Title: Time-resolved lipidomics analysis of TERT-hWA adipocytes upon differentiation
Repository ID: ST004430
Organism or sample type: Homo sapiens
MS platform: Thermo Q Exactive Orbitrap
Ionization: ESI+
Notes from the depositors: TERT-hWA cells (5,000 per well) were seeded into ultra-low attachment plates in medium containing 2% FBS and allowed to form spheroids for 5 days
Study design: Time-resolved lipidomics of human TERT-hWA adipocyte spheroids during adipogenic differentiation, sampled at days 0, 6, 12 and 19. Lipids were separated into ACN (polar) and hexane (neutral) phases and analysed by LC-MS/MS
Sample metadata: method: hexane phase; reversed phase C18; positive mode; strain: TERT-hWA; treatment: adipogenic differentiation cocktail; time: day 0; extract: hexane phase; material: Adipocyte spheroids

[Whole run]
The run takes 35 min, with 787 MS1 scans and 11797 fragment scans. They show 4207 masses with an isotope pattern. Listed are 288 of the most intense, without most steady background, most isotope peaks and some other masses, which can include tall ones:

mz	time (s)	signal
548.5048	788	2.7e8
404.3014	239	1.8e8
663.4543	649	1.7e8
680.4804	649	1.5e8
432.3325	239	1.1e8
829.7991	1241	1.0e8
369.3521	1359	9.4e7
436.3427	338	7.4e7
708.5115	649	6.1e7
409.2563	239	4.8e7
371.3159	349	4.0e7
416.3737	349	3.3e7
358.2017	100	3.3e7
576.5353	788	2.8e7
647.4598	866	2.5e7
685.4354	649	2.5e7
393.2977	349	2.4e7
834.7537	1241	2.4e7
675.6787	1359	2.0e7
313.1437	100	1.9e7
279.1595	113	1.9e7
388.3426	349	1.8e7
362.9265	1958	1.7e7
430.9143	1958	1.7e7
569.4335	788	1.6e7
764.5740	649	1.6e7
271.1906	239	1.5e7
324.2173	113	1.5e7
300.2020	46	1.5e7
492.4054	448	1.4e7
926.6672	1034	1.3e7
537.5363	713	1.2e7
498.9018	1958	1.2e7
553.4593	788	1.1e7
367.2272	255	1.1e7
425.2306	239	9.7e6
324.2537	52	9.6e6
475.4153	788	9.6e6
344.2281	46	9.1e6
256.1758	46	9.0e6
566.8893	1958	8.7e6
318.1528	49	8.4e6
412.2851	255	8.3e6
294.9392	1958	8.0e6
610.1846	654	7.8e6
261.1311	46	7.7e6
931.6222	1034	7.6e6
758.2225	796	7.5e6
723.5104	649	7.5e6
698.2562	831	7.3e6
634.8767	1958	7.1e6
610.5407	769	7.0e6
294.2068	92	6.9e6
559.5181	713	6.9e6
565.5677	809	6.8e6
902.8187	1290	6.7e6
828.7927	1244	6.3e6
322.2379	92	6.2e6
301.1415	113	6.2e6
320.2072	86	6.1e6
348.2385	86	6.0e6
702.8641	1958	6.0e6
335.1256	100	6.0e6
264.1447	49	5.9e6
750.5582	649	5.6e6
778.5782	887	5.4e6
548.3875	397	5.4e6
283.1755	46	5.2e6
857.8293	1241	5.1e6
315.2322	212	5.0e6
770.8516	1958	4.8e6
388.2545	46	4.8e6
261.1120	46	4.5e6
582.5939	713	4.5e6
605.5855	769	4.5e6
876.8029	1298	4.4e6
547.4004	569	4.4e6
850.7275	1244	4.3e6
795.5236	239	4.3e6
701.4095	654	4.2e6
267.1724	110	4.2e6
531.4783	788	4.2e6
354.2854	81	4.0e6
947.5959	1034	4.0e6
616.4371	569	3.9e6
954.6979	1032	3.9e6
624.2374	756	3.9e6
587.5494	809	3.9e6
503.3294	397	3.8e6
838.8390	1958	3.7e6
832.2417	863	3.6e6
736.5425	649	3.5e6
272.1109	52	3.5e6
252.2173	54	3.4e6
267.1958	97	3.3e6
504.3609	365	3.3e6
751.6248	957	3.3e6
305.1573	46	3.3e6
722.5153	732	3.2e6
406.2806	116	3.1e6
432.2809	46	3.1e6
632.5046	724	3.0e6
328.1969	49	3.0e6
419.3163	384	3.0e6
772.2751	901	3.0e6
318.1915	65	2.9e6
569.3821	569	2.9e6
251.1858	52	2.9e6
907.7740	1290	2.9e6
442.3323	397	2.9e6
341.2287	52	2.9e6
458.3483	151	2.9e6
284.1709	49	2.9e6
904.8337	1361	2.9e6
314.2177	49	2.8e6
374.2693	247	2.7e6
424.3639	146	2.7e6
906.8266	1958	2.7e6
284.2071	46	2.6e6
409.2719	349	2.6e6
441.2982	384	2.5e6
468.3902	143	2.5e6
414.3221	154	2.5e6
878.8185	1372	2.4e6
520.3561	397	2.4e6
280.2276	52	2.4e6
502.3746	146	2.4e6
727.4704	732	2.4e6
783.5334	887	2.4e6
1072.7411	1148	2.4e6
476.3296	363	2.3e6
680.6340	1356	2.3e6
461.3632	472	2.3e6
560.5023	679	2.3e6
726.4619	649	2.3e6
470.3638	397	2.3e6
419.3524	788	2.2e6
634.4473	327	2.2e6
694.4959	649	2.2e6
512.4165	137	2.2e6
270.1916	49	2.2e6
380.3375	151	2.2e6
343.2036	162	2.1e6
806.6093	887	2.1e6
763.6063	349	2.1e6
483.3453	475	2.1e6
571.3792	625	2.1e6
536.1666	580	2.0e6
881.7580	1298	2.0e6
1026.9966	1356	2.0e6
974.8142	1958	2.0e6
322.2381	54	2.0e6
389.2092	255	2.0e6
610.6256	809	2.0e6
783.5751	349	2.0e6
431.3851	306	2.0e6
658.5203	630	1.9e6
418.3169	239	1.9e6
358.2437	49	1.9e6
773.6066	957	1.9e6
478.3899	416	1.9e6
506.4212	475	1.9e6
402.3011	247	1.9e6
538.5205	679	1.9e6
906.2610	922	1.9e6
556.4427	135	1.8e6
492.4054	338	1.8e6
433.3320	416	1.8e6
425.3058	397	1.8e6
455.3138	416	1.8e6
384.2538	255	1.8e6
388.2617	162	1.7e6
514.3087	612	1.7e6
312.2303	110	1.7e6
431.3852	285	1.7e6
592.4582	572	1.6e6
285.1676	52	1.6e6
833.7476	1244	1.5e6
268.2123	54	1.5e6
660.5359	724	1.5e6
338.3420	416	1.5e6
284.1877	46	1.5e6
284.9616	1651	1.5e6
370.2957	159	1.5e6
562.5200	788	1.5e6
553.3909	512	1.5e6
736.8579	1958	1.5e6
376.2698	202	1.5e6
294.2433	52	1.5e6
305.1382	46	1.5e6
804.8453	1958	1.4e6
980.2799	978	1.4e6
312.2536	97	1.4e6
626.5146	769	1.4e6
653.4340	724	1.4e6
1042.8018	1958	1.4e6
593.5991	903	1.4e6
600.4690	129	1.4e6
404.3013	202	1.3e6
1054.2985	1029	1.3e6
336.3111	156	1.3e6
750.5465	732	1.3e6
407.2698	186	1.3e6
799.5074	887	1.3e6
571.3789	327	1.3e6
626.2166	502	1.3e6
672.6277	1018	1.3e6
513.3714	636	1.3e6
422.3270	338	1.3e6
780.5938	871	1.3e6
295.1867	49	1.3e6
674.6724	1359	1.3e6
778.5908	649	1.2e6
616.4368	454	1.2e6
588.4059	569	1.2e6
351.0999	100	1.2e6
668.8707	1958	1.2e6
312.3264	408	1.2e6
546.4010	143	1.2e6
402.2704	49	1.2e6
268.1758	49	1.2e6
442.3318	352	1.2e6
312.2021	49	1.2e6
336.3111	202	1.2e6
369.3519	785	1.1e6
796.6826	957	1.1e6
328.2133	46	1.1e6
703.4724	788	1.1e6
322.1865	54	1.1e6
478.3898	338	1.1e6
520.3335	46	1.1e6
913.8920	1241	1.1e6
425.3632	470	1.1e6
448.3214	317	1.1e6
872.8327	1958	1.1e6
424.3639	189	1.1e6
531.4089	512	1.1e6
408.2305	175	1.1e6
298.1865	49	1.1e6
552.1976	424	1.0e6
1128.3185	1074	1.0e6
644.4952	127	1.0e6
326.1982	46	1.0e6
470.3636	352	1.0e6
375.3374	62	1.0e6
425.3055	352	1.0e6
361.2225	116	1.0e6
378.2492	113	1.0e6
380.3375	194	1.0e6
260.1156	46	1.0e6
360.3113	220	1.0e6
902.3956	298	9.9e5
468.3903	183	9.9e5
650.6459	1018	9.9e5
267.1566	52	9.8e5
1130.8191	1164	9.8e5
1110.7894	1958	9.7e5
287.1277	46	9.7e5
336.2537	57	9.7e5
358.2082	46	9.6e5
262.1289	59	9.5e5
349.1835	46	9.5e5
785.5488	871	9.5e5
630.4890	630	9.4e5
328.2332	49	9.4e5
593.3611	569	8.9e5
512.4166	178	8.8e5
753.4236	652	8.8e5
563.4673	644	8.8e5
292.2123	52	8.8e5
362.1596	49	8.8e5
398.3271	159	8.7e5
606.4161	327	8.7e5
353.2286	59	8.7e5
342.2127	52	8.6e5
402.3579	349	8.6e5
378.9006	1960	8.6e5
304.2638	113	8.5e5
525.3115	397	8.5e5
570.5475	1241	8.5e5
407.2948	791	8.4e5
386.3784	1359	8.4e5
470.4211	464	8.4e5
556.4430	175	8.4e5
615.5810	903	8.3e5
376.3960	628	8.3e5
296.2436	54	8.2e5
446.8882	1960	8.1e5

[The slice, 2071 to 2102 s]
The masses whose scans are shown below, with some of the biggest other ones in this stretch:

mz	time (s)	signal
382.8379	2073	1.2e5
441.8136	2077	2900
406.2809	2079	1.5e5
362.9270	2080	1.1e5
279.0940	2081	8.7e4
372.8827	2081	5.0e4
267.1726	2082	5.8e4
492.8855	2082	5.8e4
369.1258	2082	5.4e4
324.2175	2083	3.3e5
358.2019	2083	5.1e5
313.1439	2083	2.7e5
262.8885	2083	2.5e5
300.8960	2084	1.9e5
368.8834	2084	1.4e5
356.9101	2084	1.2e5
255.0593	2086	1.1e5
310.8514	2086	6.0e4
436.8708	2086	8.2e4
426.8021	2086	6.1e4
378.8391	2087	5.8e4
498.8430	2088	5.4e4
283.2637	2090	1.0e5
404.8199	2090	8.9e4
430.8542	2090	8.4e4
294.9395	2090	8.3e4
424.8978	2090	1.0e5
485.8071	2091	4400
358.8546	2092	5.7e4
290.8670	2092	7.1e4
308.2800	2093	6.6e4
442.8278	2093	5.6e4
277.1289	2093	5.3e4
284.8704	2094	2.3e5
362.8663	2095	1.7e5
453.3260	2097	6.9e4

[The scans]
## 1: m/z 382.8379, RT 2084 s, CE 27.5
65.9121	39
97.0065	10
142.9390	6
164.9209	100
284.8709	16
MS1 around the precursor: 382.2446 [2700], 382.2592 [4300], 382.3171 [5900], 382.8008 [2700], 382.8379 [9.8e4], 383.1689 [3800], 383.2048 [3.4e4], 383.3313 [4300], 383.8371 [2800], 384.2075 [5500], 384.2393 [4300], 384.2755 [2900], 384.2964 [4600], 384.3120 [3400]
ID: Reads as inorganic or metal-containing ion.

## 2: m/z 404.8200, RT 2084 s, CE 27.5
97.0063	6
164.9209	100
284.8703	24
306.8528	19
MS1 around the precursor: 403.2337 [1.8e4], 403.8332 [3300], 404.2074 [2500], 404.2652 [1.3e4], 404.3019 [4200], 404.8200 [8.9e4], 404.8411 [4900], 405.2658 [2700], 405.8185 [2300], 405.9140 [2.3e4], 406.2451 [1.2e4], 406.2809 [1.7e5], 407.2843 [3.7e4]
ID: Reads as inorganic or metal-containing ion.

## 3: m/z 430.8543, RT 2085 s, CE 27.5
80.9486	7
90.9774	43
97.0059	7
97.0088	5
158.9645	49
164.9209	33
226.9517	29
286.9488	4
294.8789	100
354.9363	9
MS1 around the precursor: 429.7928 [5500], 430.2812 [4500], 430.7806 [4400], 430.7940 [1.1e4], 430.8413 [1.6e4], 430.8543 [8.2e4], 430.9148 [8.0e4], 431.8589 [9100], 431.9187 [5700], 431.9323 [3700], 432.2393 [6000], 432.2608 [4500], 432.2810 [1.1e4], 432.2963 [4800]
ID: Reads as inorganic or metal-containing ion. The spectrum may be mixed.

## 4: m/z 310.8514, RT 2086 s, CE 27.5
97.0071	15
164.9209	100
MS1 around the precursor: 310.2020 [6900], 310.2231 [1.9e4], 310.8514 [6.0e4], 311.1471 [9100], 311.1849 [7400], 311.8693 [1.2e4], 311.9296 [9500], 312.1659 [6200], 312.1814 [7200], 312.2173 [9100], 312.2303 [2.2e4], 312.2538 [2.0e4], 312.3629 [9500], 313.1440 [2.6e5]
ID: Reads as inorganic or metal-containing ion. A better scan would help confirm this.

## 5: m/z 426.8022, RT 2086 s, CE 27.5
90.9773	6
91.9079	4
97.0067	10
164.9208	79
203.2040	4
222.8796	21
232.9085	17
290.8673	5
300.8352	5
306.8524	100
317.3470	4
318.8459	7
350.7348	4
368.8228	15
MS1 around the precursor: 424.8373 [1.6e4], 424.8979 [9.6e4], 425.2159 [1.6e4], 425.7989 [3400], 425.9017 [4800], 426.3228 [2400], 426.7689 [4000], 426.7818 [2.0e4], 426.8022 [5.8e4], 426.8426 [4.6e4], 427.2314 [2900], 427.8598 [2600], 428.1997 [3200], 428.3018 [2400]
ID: Reads as inorganic or metal-containing ion. The spectrum may be mixed.

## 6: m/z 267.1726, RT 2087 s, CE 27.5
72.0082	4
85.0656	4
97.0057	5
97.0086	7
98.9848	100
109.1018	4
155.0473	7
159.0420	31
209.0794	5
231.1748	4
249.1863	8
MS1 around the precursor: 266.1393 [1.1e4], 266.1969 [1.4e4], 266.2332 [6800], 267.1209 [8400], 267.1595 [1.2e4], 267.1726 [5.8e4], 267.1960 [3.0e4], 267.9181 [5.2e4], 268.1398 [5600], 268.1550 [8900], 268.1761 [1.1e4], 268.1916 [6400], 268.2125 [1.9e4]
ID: Likely Tributyl phosphate, CCCCOP(=O)(OCCCC)OCCCC or a close isomer (C12H27O4P, [M+H]+). Likely class: Organic phosphoric acids and derivatives. The spectrum may be mixed.
Ranked candidates for C12H27O4P [M+H]+: Tributyl phosphate, CCCCOP(=O)(OCCCC)OCCCC: 0.39; Triisobutyl phosphate, CC(C)COP(=O)(OCC(C)C)OCC(C)C: 0.04; something else: 0.57

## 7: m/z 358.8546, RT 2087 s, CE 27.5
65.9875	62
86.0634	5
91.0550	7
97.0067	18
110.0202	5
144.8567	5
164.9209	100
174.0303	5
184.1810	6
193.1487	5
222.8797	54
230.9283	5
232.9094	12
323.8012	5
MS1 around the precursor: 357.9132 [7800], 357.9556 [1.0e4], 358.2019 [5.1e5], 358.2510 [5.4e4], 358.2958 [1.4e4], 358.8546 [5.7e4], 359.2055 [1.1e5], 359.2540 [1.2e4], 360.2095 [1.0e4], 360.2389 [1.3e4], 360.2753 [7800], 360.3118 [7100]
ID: Reads as inorganic or metal-containing ion. The spectrum may be mixed.

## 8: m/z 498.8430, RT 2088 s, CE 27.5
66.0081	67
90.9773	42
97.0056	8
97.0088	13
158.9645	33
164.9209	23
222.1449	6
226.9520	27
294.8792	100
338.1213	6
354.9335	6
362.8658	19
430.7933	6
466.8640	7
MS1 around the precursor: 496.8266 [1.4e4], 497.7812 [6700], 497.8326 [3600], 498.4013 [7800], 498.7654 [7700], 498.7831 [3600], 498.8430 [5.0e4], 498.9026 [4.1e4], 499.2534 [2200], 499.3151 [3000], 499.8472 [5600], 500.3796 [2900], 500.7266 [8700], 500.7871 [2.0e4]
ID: Reads as inorganic or metal-containing ion. The spectrum may be mixed.

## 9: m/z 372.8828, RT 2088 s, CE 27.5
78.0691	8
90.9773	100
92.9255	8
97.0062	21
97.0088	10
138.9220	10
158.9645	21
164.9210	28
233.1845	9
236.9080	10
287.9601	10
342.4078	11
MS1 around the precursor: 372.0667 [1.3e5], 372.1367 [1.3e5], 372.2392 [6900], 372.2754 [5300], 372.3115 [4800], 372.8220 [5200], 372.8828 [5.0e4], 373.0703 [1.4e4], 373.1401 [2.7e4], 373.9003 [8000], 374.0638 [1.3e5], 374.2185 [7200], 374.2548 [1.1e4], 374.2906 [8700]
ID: Reads as inorganic or metal-containing ion. The spectrum may be mixed.

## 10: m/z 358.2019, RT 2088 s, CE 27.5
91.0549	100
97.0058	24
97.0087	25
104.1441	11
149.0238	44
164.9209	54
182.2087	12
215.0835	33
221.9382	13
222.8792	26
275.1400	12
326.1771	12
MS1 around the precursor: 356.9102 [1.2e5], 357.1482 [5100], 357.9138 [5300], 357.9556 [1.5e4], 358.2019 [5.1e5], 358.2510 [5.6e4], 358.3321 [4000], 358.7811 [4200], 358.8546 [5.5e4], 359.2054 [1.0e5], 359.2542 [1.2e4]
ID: Tentative composition C21H28NO4+. A better scan would help confirm this. Much of the strong signal is not assigned to this ion.

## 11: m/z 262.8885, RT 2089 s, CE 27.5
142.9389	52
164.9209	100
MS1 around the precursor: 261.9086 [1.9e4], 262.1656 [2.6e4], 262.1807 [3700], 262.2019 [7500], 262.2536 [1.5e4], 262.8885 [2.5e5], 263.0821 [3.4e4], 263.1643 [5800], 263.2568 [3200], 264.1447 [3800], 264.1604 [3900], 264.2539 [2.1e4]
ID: Reads as inorganic or metal-containing ion.

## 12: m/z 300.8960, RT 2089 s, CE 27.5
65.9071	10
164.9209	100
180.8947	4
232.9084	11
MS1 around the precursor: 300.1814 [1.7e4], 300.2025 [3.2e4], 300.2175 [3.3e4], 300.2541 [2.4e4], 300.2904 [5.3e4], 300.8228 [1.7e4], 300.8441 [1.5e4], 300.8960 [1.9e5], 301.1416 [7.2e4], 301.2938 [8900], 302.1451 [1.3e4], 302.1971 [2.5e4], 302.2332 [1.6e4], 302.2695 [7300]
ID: Reads as inorganic or metal-containing ion.

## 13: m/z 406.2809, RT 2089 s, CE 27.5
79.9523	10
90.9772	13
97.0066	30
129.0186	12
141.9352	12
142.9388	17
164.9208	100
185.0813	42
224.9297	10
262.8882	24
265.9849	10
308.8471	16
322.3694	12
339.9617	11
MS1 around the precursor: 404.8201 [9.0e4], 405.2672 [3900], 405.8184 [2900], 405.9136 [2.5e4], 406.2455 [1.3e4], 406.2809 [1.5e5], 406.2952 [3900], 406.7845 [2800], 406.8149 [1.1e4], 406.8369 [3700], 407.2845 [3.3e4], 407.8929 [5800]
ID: Tentative composition C20H40NO7+. This spectrum alone may not be enough to confirm it. Much of the strong signal is not assigned to this ion.

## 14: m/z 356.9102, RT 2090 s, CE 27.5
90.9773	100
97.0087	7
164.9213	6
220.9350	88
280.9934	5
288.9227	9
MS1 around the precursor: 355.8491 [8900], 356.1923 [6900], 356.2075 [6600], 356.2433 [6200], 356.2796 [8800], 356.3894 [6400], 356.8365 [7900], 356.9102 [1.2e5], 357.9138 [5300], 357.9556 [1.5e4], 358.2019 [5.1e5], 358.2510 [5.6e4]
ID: Reads as inorganic or metal-containing ion. A better scan would help confirm this.

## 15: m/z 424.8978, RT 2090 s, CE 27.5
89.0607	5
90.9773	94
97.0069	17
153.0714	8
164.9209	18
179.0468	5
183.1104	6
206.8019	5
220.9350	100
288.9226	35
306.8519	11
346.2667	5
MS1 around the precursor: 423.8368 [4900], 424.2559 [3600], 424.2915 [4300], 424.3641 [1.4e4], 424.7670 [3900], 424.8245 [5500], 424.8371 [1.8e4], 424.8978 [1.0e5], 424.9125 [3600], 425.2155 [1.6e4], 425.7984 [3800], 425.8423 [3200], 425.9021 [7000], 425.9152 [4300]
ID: Reads as inorganic or metal-containing ion. A better scan would help confirm this.

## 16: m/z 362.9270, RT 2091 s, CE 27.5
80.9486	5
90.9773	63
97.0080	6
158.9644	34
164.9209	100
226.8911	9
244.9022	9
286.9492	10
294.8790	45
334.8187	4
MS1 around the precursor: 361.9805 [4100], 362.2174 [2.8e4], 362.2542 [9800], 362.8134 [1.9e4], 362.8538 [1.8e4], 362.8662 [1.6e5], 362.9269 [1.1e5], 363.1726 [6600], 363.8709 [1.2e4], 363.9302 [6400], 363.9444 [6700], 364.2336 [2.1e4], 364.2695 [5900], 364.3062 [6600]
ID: Reads as salt cluster ion. The spectrum may be mixed.

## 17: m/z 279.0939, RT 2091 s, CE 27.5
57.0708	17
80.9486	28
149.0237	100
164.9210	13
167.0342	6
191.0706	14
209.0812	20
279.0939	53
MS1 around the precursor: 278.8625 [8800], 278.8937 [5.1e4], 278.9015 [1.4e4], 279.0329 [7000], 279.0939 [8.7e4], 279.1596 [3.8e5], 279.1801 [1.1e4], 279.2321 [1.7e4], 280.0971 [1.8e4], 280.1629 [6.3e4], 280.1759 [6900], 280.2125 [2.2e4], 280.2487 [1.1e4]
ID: Tentative composition C18H16OP+. Much of the strong signal is not assigned to this ion. The spectrum may be mixed.

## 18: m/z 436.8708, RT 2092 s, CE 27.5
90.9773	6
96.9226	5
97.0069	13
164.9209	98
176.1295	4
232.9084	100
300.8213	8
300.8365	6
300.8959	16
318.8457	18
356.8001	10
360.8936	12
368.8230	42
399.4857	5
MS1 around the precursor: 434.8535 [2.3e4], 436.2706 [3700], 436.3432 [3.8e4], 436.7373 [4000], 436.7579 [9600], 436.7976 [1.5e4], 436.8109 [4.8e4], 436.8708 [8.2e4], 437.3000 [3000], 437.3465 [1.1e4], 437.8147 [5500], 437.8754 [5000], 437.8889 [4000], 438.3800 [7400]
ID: Reads as inorganic or metal-containing ion. The spectrum may be mixed.

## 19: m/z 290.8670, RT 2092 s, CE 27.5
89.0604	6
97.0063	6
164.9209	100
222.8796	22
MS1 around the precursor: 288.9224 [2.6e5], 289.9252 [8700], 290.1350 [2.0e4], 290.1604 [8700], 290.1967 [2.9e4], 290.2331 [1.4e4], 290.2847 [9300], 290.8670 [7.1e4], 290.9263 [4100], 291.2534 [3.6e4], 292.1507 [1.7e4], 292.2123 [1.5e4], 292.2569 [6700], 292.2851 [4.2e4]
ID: Reads as inorganic or metal-containing ion.

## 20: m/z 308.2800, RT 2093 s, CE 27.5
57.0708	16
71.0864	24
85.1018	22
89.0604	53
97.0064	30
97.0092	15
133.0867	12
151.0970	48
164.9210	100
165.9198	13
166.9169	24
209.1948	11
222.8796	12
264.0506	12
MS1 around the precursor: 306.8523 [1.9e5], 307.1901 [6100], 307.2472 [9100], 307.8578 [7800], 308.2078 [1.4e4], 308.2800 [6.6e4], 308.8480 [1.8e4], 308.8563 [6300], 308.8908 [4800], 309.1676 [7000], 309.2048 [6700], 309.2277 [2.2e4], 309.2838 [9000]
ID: Tentative composition C16H38NO4+. This spectrum alone may not be enough to confirm it. Much of the strong signal is not assigned to this ion.

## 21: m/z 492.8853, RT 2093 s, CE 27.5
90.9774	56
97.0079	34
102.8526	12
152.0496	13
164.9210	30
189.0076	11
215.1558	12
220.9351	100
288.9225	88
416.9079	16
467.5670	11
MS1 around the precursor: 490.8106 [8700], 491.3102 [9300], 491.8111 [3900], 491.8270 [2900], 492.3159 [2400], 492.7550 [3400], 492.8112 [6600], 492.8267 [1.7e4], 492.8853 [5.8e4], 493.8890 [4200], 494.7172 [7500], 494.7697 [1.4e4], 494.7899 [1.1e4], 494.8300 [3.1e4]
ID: Reads as inorganic or metal-containing ion.

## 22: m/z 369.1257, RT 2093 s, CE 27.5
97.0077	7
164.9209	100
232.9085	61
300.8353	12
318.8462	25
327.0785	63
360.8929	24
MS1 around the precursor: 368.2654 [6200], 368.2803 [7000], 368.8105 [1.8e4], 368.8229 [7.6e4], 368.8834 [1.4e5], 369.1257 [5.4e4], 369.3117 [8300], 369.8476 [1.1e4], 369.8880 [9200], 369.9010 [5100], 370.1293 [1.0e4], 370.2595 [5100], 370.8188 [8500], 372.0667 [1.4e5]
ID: Tentative composition C21H22O4P+. This spectrum alone may not be enough to confirm it. Much of the strong signal is not assigned to this ion. The spectrum may be mixed.

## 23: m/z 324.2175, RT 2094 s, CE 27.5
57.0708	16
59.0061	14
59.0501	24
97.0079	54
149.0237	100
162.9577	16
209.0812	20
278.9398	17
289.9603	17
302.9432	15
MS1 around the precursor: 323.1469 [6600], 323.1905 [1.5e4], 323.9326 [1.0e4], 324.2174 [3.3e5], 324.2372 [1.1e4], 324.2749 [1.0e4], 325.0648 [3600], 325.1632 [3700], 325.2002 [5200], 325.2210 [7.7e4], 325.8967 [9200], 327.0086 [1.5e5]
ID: Tentative composition C18H30NO4+. Likely class: Benzene and substituted derivatives. A better scan would help confirm this.

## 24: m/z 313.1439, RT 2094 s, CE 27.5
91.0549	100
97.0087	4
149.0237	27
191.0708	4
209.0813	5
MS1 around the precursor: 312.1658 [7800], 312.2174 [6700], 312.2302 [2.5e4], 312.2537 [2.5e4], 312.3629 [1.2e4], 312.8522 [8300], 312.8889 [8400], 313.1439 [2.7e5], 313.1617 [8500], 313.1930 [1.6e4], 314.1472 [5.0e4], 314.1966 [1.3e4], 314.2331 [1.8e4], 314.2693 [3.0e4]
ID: Likely Benzyl butyl phthalate, CCCCOC(=O)c1ccccc1C(=O)OCc1ccccc1 or a close isomer (C19H20O4, [M+H]+). Likely class: Benzene and substituted derivatives.

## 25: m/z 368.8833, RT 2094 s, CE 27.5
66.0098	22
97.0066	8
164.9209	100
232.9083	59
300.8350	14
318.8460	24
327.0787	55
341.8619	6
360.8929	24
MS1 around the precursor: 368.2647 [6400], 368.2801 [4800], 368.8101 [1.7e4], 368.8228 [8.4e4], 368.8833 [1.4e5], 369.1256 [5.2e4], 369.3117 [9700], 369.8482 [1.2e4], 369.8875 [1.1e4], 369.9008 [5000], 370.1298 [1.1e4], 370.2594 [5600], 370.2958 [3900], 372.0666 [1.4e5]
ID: Reads as inorganic or metal-containing ion. The spectrum may be mixed.

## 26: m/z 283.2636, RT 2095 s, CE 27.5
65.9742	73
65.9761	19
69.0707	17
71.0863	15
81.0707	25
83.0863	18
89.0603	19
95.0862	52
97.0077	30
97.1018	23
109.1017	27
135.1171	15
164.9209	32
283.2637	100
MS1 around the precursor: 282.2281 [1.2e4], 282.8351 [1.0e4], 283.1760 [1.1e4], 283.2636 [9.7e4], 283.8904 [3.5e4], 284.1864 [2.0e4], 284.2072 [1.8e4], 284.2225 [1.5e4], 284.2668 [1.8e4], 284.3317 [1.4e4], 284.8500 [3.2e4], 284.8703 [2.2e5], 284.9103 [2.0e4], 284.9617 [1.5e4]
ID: Ion C18H35O2+, likely [M+H]+ of C18H34O2; structure open.

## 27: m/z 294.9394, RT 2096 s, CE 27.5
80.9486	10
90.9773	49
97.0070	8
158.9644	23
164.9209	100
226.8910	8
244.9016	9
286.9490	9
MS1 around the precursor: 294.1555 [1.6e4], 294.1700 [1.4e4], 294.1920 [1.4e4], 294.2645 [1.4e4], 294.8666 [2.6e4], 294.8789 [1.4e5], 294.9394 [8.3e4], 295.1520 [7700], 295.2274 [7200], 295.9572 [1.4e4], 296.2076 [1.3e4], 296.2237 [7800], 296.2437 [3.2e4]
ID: Reads as salt cluster ion. A better scan would help confirm this. The spectrum may be mixed.

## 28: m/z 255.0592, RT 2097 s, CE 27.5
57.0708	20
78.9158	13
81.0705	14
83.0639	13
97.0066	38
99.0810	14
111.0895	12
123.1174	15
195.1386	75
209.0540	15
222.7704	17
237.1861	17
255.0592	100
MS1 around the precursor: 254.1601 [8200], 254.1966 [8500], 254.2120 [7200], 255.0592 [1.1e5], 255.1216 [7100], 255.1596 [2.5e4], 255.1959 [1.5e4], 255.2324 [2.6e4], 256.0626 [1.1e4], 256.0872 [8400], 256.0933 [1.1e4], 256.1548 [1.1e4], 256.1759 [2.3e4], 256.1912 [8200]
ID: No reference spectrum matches. No formula scored well. Precursor loses CH2O2 to 209.0540.

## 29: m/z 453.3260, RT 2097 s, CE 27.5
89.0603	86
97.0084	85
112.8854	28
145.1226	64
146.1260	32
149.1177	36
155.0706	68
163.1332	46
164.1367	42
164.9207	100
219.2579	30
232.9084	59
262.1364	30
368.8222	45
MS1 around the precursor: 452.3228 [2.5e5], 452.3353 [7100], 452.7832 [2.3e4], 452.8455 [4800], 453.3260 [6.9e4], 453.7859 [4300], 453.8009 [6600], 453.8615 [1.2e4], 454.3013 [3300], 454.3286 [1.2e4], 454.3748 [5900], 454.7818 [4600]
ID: The ion is C22H46NO8+. The selected precursor is its M+1 isotope peak.

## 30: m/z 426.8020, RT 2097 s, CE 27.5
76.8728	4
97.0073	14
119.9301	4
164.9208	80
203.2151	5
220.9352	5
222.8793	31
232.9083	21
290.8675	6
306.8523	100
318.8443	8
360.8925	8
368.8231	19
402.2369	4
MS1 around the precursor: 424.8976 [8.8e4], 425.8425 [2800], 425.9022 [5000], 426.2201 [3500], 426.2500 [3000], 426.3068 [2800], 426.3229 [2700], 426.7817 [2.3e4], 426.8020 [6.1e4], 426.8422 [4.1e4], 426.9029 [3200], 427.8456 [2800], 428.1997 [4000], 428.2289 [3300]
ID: Reads as inorganic or metal-containing ion. The spectrum may be mixed.

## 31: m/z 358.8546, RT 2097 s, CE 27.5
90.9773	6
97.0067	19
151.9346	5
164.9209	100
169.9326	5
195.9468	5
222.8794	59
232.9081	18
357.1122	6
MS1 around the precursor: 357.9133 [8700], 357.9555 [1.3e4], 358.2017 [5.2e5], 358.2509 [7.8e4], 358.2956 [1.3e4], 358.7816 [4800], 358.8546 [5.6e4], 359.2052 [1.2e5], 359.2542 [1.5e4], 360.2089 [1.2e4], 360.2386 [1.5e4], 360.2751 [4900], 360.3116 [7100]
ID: Reads as inorganic or metal-containing ion. The spectrum may be mixed.

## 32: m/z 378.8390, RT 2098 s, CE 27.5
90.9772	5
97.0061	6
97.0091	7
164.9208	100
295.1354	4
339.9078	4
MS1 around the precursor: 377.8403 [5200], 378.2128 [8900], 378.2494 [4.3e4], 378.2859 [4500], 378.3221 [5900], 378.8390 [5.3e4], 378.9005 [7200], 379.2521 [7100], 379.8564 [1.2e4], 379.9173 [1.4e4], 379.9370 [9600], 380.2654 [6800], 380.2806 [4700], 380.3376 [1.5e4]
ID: Reads as inorganic or metal-containing ion. A better scan would help confirm this.

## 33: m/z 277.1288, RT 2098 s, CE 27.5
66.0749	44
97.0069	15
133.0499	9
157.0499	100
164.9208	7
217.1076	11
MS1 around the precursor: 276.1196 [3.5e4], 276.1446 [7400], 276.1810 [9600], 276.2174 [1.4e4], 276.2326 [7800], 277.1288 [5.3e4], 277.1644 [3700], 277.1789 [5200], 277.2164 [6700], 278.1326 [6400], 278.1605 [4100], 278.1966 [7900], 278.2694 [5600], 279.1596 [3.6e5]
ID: [M+H]+ of C12H20O7, probably Triethyl citrate, CCOC(=O)CC(O)(CC(=O)OCC)C(=O)OCC. Likely class: Carboxylic acids and derivatives. A better scan would help confirm this.
Ranked candidates for C12H20O7 [M+H]+: Triethyl citrate, CCOC(=O)CC(O)(CC(=O)OCC)C(=O)OCC: 0.82; something else: 0.18

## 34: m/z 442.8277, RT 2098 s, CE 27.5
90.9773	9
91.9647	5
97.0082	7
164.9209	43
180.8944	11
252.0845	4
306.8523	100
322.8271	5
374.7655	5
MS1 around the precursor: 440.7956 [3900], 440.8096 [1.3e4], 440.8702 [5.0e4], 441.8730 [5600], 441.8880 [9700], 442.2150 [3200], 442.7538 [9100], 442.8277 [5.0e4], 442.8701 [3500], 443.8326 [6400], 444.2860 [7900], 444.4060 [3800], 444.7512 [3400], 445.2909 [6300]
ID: Reads as inorganic or metal-containing ion.

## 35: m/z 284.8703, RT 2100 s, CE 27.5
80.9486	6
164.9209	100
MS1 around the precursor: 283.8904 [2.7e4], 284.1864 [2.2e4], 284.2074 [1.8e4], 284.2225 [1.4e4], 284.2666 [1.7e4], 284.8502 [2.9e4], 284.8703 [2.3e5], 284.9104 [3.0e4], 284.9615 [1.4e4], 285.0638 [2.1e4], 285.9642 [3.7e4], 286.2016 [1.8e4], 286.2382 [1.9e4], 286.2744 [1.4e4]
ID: Reads as inorganic or metal-containing ion.

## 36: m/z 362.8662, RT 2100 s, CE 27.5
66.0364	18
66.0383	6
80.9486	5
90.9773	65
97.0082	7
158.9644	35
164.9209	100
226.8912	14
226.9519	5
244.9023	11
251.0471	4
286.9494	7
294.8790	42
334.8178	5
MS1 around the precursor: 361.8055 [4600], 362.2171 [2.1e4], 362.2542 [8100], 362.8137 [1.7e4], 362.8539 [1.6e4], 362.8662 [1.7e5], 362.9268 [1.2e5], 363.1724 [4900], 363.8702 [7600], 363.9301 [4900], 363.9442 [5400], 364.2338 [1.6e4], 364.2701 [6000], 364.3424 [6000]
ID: Reads as inorganic or metal-containing ion.

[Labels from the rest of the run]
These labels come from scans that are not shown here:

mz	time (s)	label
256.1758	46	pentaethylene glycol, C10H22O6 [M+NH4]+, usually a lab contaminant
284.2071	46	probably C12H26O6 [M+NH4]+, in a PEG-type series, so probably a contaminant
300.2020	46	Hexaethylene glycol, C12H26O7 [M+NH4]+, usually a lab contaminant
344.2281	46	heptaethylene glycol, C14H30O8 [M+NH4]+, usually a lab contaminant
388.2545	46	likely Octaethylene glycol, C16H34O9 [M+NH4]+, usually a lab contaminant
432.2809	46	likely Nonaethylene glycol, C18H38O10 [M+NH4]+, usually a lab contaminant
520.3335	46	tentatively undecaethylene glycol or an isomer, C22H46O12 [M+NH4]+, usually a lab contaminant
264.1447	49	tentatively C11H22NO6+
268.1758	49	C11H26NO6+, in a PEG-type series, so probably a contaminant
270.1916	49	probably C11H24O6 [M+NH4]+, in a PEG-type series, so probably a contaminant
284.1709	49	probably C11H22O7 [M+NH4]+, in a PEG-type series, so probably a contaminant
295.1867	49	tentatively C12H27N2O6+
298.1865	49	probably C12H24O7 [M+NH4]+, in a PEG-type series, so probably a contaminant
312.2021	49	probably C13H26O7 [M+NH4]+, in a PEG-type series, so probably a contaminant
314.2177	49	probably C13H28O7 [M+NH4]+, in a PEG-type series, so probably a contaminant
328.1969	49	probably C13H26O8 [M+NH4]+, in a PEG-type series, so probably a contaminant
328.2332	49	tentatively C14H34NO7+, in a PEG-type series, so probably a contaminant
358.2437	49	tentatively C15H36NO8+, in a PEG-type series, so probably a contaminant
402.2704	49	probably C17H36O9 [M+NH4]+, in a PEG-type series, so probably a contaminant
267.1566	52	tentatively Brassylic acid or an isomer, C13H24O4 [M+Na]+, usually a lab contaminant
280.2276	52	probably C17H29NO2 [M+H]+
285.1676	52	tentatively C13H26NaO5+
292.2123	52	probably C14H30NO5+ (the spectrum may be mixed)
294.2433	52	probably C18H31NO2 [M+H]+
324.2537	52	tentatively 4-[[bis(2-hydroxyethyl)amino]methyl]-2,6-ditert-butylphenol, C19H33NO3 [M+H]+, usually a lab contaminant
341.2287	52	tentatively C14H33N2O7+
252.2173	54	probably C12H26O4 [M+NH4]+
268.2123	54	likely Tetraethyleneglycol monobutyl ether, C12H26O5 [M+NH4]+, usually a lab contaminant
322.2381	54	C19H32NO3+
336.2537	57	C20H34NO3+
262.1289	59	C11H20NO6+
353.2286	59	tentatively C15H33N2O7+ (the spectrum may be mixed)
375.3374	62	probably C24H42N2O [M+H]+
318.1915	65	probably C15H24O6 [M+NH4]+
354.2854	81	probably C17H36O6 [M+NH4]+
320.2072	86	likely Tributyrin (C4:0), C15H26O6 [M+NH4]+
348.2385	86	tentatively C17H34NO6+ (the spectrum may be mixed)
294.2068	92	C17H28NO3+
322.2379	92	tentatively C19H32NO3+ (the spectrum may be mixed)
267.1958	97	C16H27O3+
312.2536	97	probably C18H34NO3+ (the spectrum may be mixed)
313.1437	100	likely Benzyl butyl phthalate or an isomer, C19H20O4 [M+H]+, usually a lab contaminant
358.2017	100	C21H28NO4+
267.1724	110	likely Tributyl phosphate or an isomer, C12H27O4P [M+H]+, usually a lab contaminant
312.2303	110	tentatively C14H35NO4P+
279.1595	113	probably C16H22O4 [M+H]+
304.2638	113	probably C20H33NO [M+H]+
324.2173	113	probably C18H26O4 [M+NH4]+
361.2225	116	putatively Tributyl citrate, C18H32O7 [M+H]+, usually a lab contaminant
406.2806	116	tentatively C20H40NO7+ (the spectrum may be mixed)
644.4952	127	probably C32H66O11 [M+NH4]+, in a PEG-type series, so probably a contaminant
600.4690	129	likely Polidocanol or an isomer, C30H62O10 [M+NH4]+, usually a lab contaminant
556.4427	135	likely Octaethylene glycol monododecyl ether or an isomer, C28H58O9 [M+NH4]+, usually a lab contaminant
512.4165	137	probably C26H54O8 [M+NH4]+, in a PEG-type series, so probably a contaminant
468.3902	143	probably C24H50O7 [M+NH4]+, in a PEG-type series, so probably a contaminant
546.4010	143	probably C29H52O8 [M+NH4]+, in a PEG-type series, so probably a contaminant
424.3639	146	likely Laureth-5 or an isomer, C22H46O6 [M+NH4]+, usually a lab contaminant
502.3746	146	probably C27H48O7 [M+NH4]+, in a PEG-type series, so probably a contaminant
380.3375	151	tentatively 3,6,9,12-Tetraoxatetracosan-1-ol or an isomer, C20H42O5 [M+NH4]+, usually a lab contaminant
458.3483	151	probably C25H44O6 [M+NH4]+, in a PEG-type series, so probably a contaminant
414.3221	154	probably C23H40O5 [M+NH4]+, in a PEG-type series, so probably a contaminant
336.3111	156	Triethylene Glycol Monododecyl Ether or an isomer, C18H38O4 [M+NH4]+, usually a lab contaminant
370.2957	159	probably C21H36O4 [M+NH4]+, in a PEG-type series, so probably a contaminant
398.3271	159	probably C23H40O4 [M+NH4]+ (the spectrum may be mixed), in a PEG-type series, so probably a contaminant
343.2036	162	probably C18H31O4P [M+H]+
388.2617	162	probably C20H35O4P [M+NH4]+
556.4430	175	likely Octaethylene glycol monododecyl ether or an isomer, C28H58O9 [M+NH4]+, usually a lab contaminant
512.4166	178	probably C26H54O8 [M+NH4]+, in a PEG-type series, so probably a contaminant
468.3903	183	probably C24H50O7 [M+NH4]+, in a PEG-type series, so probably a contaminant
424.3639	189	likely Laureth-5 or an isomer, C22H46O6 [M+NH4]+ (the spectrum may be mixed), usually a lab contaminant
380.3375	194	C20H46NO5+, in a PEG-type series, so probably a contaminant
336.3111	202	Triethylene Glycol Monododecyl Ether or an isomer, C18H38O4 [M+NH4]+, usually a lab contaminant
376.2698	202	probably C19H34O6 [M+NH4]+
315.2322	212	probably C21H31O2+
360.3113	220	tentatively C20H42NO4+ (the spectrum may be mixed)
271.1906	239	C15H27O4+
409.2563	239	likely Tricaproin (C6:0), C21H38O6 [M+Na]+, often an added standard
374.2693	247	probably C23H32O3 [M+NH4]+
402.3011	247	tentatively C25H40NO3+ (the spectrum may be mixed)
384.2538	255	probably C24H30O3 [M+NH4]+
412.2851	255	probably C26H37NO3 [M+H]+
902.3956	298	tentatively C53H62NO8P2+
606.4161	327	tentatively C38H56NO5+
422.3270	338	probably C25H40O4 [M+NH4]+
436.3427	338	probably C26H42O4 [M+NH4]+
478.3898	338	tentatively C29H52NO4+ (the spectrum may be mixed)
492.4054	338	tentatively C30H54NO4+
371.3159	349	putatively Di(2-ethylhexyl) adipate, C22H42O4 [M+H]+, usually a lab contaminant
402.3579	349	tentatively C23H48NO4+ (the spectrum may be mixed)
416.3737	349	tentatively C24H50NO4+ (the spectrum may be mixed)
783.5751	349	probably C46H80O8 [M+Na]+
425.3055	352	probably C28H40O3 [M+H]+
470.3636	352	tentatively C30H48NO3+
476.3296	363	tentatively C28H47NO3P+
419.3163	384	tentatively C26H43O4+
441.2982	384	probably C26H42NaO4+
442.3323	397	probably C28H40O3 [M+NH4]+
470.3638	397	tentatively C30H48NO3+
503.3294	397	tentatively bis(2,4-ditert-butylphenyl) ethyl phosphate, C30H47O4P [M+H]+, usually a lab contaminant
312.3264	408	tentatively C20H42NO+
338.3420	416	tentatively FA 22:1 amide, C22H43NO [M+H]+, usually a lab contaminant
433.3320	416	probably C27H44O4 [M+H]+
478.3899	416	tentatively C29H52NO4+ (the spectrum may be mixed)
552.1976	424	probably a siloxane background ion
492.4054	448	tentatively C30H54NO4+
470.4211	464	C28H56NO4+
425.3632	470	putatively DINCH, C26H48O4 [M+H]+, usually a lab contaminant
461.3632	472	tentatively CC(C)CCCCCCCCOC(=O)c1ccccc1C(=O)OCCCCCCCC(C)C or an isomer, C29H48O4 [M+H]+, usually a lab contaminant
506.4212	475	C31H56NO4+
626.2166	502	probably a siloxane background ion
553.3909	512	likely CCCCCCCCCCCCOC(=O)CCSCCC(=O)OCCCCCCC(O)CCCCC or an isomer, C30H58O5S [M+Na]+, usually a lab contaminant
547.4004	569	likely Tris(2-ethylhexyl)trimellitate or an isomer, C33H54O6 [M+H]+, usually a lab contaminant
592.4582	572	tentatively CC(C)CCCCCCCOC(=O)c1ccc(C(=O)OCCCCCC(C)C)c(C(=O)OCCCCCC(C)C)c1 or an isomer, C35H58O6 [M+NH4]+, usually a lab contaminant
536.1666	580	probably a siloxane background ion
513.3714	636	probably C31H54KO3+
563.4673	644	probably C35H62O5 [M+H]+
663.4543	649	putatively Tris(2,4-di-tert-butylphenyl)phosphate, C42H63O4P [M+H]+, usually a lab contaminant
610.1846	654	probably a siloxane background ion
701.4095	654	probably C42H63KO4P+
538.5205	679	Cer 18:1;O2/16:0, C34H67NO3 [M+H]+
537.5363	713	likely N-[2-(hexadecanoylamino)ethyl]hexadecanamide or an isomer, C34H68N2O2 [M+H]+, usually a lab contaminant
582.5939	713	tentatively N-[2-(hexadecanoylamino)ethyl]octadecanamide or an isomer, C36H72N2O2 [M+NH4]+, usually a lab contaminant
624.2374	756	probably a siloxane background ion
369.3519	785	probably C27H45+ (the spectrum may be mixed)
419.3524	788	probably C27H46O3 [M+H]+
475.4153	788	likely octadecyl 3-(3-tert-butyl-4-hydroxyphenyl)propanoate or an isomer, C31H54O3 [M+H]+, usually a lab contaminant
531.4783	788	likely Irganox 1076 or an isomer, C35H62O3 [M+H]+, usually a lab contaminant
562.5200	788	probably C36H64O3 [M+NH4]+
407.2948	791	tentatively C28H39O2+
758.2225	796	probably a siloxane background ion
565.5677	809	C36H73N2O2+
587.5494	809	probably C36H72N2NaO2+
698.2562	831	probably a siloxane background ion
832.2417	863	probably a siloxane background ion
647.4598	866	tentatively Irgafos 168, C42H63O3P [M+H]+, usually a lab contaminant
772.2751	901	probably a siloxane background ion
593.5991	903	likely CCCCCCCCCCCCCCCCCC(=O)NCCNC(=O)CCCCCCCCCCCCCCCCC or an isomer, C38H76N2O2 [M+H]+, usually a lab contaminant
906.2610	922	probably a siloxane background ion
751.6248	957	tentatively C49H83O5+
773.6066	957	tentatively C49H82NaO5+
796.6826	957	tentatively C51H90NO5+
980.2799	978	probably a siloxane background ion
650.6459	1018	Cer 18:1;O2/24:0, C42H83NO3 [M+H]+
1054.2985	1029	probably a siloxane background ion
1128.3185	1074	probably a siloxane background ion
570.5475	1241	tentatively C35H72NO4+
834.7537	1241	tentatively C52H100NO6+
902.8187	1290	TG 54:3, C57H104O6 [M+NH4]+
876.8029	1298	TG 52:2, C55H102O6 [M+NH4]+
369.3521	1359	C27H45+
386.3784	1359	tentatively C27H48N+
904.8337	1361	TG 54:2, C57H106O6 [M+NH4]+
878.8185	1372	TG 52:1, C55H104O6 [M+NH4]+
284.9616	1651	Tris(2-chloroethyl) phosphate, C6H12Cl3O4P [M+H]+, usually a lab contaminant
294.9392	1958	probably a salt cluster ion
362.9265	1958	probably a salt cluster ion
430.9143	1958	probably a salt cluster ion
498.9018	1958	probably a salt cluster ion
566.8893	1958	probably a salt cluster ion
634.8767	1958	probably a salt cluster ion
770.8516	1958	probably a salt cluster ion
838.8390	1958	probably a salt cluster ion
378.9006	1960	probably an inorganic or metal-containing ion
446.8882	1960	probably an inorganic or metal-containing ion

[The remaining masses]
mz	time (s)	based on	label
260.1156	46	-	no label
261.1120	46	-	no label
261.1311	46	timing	probably [M+Na]+ of the molecule that gives 256.1758 (pentaethylene glycol), usually a lab contaminant
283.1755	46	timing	probably [M+H]+ of the molecule that gives 300.2020 (Hexaethylene glycol), usually a lab contaminant
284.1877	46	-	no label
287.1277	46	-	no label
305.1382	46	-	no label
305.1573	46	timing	probably [M+Na]+ of the molecule that gives 300.2020 (Hexaethylene glycol), usually a lab contaminant
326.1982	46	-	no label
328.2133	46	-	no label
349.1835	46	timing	probably [M+Na]+ of the molecule that gives 344.2281 (heptaethylene glycol), usually a lab contaminant
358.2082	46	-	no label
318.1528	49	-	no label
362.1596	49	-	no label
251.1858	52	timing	probably [M+H]+ of the molecule that gives 268.2123 (likely Tetraethyleneglycol monobutyl ether), usually a lab contaminant
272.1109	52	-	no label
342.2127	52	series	probably an ethoxylated polymer, one of a series 44.026 Da apart in neutral mass
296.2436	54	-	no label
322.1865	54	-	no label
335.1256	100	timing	probably [M+Na]+ of the molecule that gives 313.1437 (likely Benzyl butyl phthalate or an isomer), usually a lab contaminant
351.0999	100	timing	probably [M+K]+ of the molecule that gives 313.1437 (likely Benzyl butyl phthalate or an isomer), usually a lab contaminant
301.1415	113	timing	probably [M+Na]+ of the molecule that gives 279.1595 (C16H22O4)
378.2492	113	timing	probably [M+NH4]+ of the molecule that gives 361.2225 (putatively Tributyl citrate), usually a lab contaminant
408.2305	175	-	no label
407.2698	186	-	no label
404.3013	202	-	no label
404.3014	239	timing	probably [M+NH4]+ of the molecule that gives 409.2563 (likely Tricaproin (C6:0)), often an added standard
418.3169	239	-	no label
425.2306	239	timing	probably [M+K]+ of the molecule that gives 409.2563 (likely Tricaproin (C6:0)), often an added standard
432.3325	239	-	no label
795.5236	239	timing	probably [2M+Na]+ of the molecule that gives 409.2563 (likely Tricaproin (C6:0)), often an added standard
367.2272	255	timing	probably [M+H]+ of the molecule that gives 384.2538 (C24H30O3)
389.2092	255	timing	probably [M+Na]+ of the molecule that gives 384.2538 (C24H30O3)
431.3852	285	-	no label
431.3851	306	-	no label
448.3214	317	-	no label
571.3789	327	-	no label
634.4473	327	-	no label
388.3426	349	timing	probably [M+NH4]+ of the molecule that gives 371.3159 (putatively Di(2-ethylhexyl) adipate), usually a lab contaminant
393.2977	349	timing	probably [M+Na]+ of the molecule that gives 371.3159 (putatively Di(2-ethylhexyl) adipate), usually a lab contaminant
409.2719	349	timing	probably [M+K]+ of the molecule that gives 371.3159 (putatively Di(2-ethylhexyl) adipate), usually a lab contaminant
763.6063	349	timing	probably [2M+Na]+ of the molecule that gives 371.3159 (putatively Di(2-ethylhexyl) adipate), usually a lab contaminant
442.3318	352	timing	probably [M+NH4]+ of the molecule that gives 425.3055 (C28H40O3)
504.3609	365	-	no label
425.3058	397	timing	probably [M+H]+ of the molecule that gives 442.3323 (C28H40O3)
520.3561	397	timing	probably [M+NH4]+ of the molecule that gives 503.3294 (tentatively bis(2,4-ditert-butylphenyl) ethyl phosphate), usually a lab contaminant
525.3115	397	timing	probably [M+Na]+ of the molecule that gives 503.3294 (tentatively bis(2,4-ditert-butylphenyl) ethyl phosphate), usually a lab contaminant
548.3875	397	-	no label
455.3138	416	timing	probably [M+Na]+ of the molecule that gives 433.3320 (C27H44O4)
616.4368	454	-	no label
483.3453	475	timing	probably [M+Na]+ of the molecule that gives 461.3632 (C29H48O4), usually a lab contaminant
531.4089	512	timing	probably [M+H]+ of the molecule that gives 553.3909 (likely CCCCCCCCCCCCOC(=O)CCSCCC(=O)OCCCCCCC(O)CCCCC or an isomer), usually a lab contaminant
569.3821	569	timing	probably [M+Na]+ of the molecule that gives 547.4004 (likely Tris(2-ethylhexyl)trimellitate or an isomer), usually a lab contaminant
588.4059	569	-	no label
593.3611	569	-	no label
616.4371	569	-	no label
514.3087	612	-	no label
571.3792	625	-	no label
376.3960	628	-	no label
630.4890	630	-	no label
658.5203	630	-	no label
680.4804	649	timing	probably [M+NH4]+ of the molecule that gives 663.4543 (putatively Tris(2,4-di-tert-butylphenyl)phosphate), usually a lab contaminant
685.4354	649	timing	probably [M+Na]+ of the molecule that gives 663.4543 (putatively Tris(2,4-di-tert-butylphenyl)phosphate), usually a lab contaminant
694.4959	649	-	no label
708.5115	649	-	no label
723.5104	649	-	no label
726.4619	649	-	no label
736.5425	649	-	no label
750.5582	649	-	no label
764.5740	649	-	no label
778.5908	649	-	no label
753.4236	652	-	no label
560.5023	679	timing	probably [M+Na]+ of the molecule that gives 538.5205 (Cer 18:1;O2/16:0)
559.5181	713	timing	probably [M+Na]+ of the molecule that gives 537.5363 (likely N-[2-(hexadecanoylamino)ethyl]hexadecanamide or an isomer), usually a lab contaminant
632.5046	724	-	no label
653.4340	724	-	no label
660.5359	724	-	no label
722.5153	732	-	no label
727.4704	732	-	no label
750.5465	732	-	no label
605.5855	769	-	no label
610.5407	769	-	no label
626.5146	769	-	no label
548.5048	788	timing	probably [M+NH4]+ of the molecule that gives 531.4783 (likely Irganox 1076 or an isomer), usually a lab contaminant
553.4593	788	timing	probably [M+Na]+ of the molecule that gives 531.4783 (likely Irganox 1076 or an isomer), usually a lab contaminant
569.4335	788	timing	probably [M+K]+ of the molecule that gives 531.4783 (likely Irganox 1076 or an isomer), usually a lab contaminant
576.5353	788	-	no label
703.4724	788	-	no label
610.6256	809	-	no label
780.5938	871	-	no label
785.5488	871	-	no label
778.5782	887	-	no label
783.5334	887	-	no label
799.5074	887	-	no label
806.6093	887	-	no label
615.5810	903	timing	probably [M+Na]+ of the molecule that gives 593.5991 (C38H76N2O2), usually a lab contaminant
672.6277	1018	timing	probably [M+Na]+ of the molecule that gives 650.6459 (Cer 18:1;O2/24:0)
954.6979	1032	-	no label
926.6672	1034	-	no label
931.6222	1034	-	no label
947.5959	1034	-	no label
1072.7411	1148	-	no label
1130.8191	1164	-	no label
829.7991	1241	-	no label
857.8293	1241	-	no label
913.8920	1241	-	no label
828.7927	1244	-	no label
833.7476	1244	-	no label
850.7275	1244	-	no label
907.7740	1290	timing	probably [M+Na]+ of the molecule that gives 902.8187 (TG 54:3)
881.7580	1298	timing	probably [M+Na]+ of the molecule that gives 876.8029 (TG 52:2)
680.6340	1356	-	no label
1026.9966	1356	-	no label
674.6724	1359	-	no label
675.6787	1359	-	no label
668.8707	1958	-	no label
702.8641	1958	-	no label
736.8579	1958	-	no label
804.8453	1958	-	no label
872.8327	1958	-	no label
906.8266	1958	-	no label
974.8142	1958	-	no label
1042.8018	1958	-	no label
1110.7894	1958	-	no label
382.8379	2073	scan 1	probably an inorganic or metal-containing ion
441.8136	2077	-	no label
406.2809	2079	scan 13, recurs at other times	tentatively C20H40NO7+ (the spectrum may be mixed) (perhaps background, or a peak's tail)
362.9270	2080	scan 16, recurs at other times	probably a salt cluster ion (perhaps background, or a peak's tail)
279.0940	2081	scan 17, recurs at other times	tentatively C18H16OP+ (the spectrum may be mixed) (perhaps background, or a peak's tail)
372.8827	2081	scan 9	probably an inorganic or metal-containing ion
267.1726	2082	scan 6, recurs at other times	likely Tributyl phosphate or an isomer, C12H27O4P [M+H]+ (the spectrum may be mixed), usually a lab contaminant (perhaps background, or a peak's tail)
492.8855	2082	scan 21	probably an inorganic or metal-containing ion
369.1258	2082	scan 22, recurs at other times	tentatively C21H22O4P+ (the spectrum may be mixed) (perhaps background, or a peak's tail)
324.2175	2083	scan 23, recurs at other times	tentatively C18H30NO4+ (perhaps background, or a peak's tail)
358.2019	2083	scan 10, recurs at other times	tentatively C21H28NO4+ (the spectrum may be mixed) (perhaps background, or a peak's tail)
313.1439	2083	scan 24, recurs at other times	likely Benzyl butyl phthalate or an isomer, C19H20O4 [M+H]+, usually a lab contaminant (perhaps background, or a peak's tail)
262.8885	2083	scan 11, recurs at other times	probably an inorganic or metal-containing ion (perhaps background, or a peak's tail)
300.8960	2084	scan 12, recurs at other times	probably an inorganic or metal-containing ion (perhaps background, or a peak's tail)
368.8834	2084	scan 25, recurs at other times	probably an inorganic or metal-containing ion (perhaps background, or a peak's tail)
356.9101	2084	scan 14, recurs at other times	probably an inorganic or metal-containing ion (perhaps background, or a peak's tail)
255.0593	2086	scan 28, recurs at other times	no label (perhaps background, or a peak's tail)
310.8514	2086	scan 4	probably an inorganic or metal-containing ion
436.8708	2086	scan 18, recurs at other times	probably an inorganic or metal-containing ion (perhaps background, or a peak's tail)
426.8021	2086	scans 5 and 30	probably an inorganic or metal-containing ion
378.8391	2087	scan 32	probably an inorganic or metal-containing ion
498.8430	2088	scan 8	probably an inorganic or metal-containing ion
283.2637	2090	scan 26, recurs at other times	probably C18H34O2 [M+H]+ (perhaps background, or a peak's tail)
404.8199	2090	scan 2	probably an inorganic or metal-containing ion
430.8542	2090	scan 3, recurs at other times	probably an inorganic or metal-containing ion (perhaps background, or a peak's tail)
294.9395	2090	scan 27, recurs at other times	probably a salt cluster ion (perhaps background, or a peak's tail)
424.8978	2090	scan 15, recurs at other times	probably an inorganic or metal-containing ion (perhaps background, or a peak's tail)
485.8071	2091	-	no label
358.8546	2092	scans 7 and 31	probably an inorganic or metal-containing ion
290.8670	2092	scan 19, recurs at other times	probably an inorganic or metal-containing ion (perhaps background, or a peak's tail)
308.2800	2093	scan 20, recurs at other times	tentatively C16H38NO4+ (the spectrum may be mixed) (perhaps background, or a peak's tail)
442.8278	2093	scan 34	probably an inorganic or metal-containing ion
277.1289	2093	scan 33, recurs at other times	likely Triethyl citrate, C12H20O7 [M+H]+, usually a lab contaminant (perhaps background, or a peak's tail)
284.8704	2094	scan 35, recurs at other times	probably an inorganic or metal-containing ion (perhaps background, or a peak's tail)
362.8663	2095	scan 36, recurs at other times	probably an inorganic or metal-containing ion (perhaps background, or a peak's tail)
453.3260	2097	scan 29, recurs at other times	perhaps an isotope peak of C22H46NO8+ (perhaps background, or a peak's tail)

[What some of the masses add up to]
- At 46 s, 3 masses probably come from one molecule, Hexaethylene glycol (C12H26O7), usually a lab contaminant: 300.2020 [M+NH4]+, 283.1755 [M+H]+ and 305.1573 [M+Na]+.
- At 46 s, 2 masses probably come from one molecule, heptaethylene glycol (C14H30O8), usually a lab contaminant: 344.2281 [M+NH4]+ and 349.1835 [M+Na]+.
- At 46 s, 2 masses probably come from one molecule, pentaethylene glycol (C10H22O6), usually a lab contaminant: 256.1758 [M+NH4]+ and 261.1311 [M+Na]+.
- At 54 s, 2 masses probably come from one molecule, likely Tetraethyleneglycol monobutyl ether (C12H26O5), usually a lab contaminant: 268.2123 [M+NH4]+ and 251.1858 [M+H]+.
- At 100 s, 3 masses probably come from one molecule, likely Benzyl butyl phthalate or an isomer (C19H20O4), usually a lab contaminant: 313.1437 [M+H]+, 335.1256 [M+Na]+ and 351.0999 [M+K]+.
- At 113 s, 2 masses probably come from one molecule, C16H22O4: 279.1595 [M+H]+ and 301.1415 [M+Na]+.
- At 116 s, 2 masses probably come from one molecule, putatively Tributyl citrate (C18H32O7), usually a lab contaminant: 361.2225 [M+H]+ and 378.2492 [M+NH4]+.
- At 239 s, 4 masses probably come from one molecule, likely Tricaproin (C6:0) (C21H38O6), often an added standard: 409.2563 [M+Na]+, 404.3014 [M+NH4]+, 425.2306 [M+K]+ and 795.5236 [2M+Na]+.
- At 255 s, 3 masses probably come from one molecule, C24H30O3: 384.2538 [M+NH4]+, 367.2272 [M+H]+ and 389.2092 [M+Na]+.
- At 349 s, 5 masses probably come from one molecule, putatively Di(2-ethylhexyl) adipate (C22H42O4), usually a lab contaminant: 371.3159 [M+H]+, 393.2977 [M+Na]+, 388.3426 [M+NH4]+, 409.2719 [M+K]+ and 763.6063 [2M+Na]+.
- At 352 s, 2 masses probably come from one molecule, C28H40O3: 425.3055 [M+H]+ and 442.3318 [M+NH4]+.
- At 397 s, 3 masses probably come from one molecule, tentatively bis(2,4-ditert-butylphenyl) ethyl phosphate (C30H47O4P), usually a lab contaminant: 503.3294 [M+H]+, 525.3115 [M+Na]+ and 520.3561 [M+NH4]+.
- At 397 s, 2 masses probably come from one molecule, C28H40O3: 442.3323 [M+NH4]+ and 425.3058 [M+H]+.
- At 416 s, 2 masses probably come from one molecule, C27H44O4: 433.3320 [M+H]+ and 455.3138 [M+Na]+.
- At 472 s, 2 masses probably come from one molecule, tentatively CC(C)CCCCCCCCOC(=O)c1ccccc1C(=O)OCCCCCCCC(C)C or an isomer (C29H48O4), usually a lab contaminant: 461.3632 [M+H]+ and 483.3453 [M+Na]+.
- At 512 s, 2 masses probably come from one molecule, likely CCCCCCCCCCCCOC(=O)CCSCCC(=O)OCCCCCCC(O)CCCCC or an isomer (C30H58O5S), usually a lab contaminant: 553.3909 [M+Na]+ and 531.4089 [M+H]+.
- At 569 s, 2 masses probably come from one molecule, likely Tris(2-ethylhexyl)trimellitate or an isomer (C33H54O6), usually a lab contaminant: 547.4004 [M+H]+ and 569.3821 [M+Na]+.
- At 649 s, 3 masses probably come from one molecule, putatively Tris(2,4-di-tert-butylphenyl)phosphate (C42H63O4P), usually a lab contaminant: 663.4543 [M+H]+, 685.4354 [M+Na]+ and 680.4804 [M+NH4]+.
- At 679 s, 2 masses probably come from one molecule, Cer 18:1;O2/16:0 (C34H67NO3): 538.5205 [M+H]+ and 560.5023 [M+Na]+.
- At 713 s, 2 masses probably come from one molecule, likely N-[2-(hexadecanoylamino)ethyl]hexadecanamide or an isomer (C34H68N2O2), usually a lab contaminant: 537.5363 [M+H]+ and 559.5181 [M+Na]+.
- At 788 s, 4 masses probably come from one molecule, likely Irganox 1076 or an isomer (C35H62O3), usually a lab contaminant: 531.4783 [M+H]+, 553.4593 [M+Na]+, 548.5048 [M+NH4]+ and 569.4335 [M+K]+.
- At 903 s, 2 masses probably come from one molecule, likely CCCCCCCCCCCCCCCCCC(=O)NCCNC(=O)CCCCCCCCCCCCCCCCC or an isomer (C38H76N2O2), usually a lab contaminant: 593.5991 [M+H]+ and 615.5810 [M+Na]+.
- At 1018 s, 2 masses probably come from one molecule, Cer 18:1;O2/24:0 (C42H83NO3): 650.6459 [M+H]+ and 672.6277 [M+Na]+.
- At 1290 s, 2 masses probably come from one molecule, TG 54:3 (C57H104O6): 902.8187 [M+NH4]+ and 907.7740 [M+Na]+.
- At 1298 s, 2 masses probably come from one molecule, TG 52:2 (C55H102O6): 876.8029 [M+NH4]+ and 881.7580 [M+Na]+.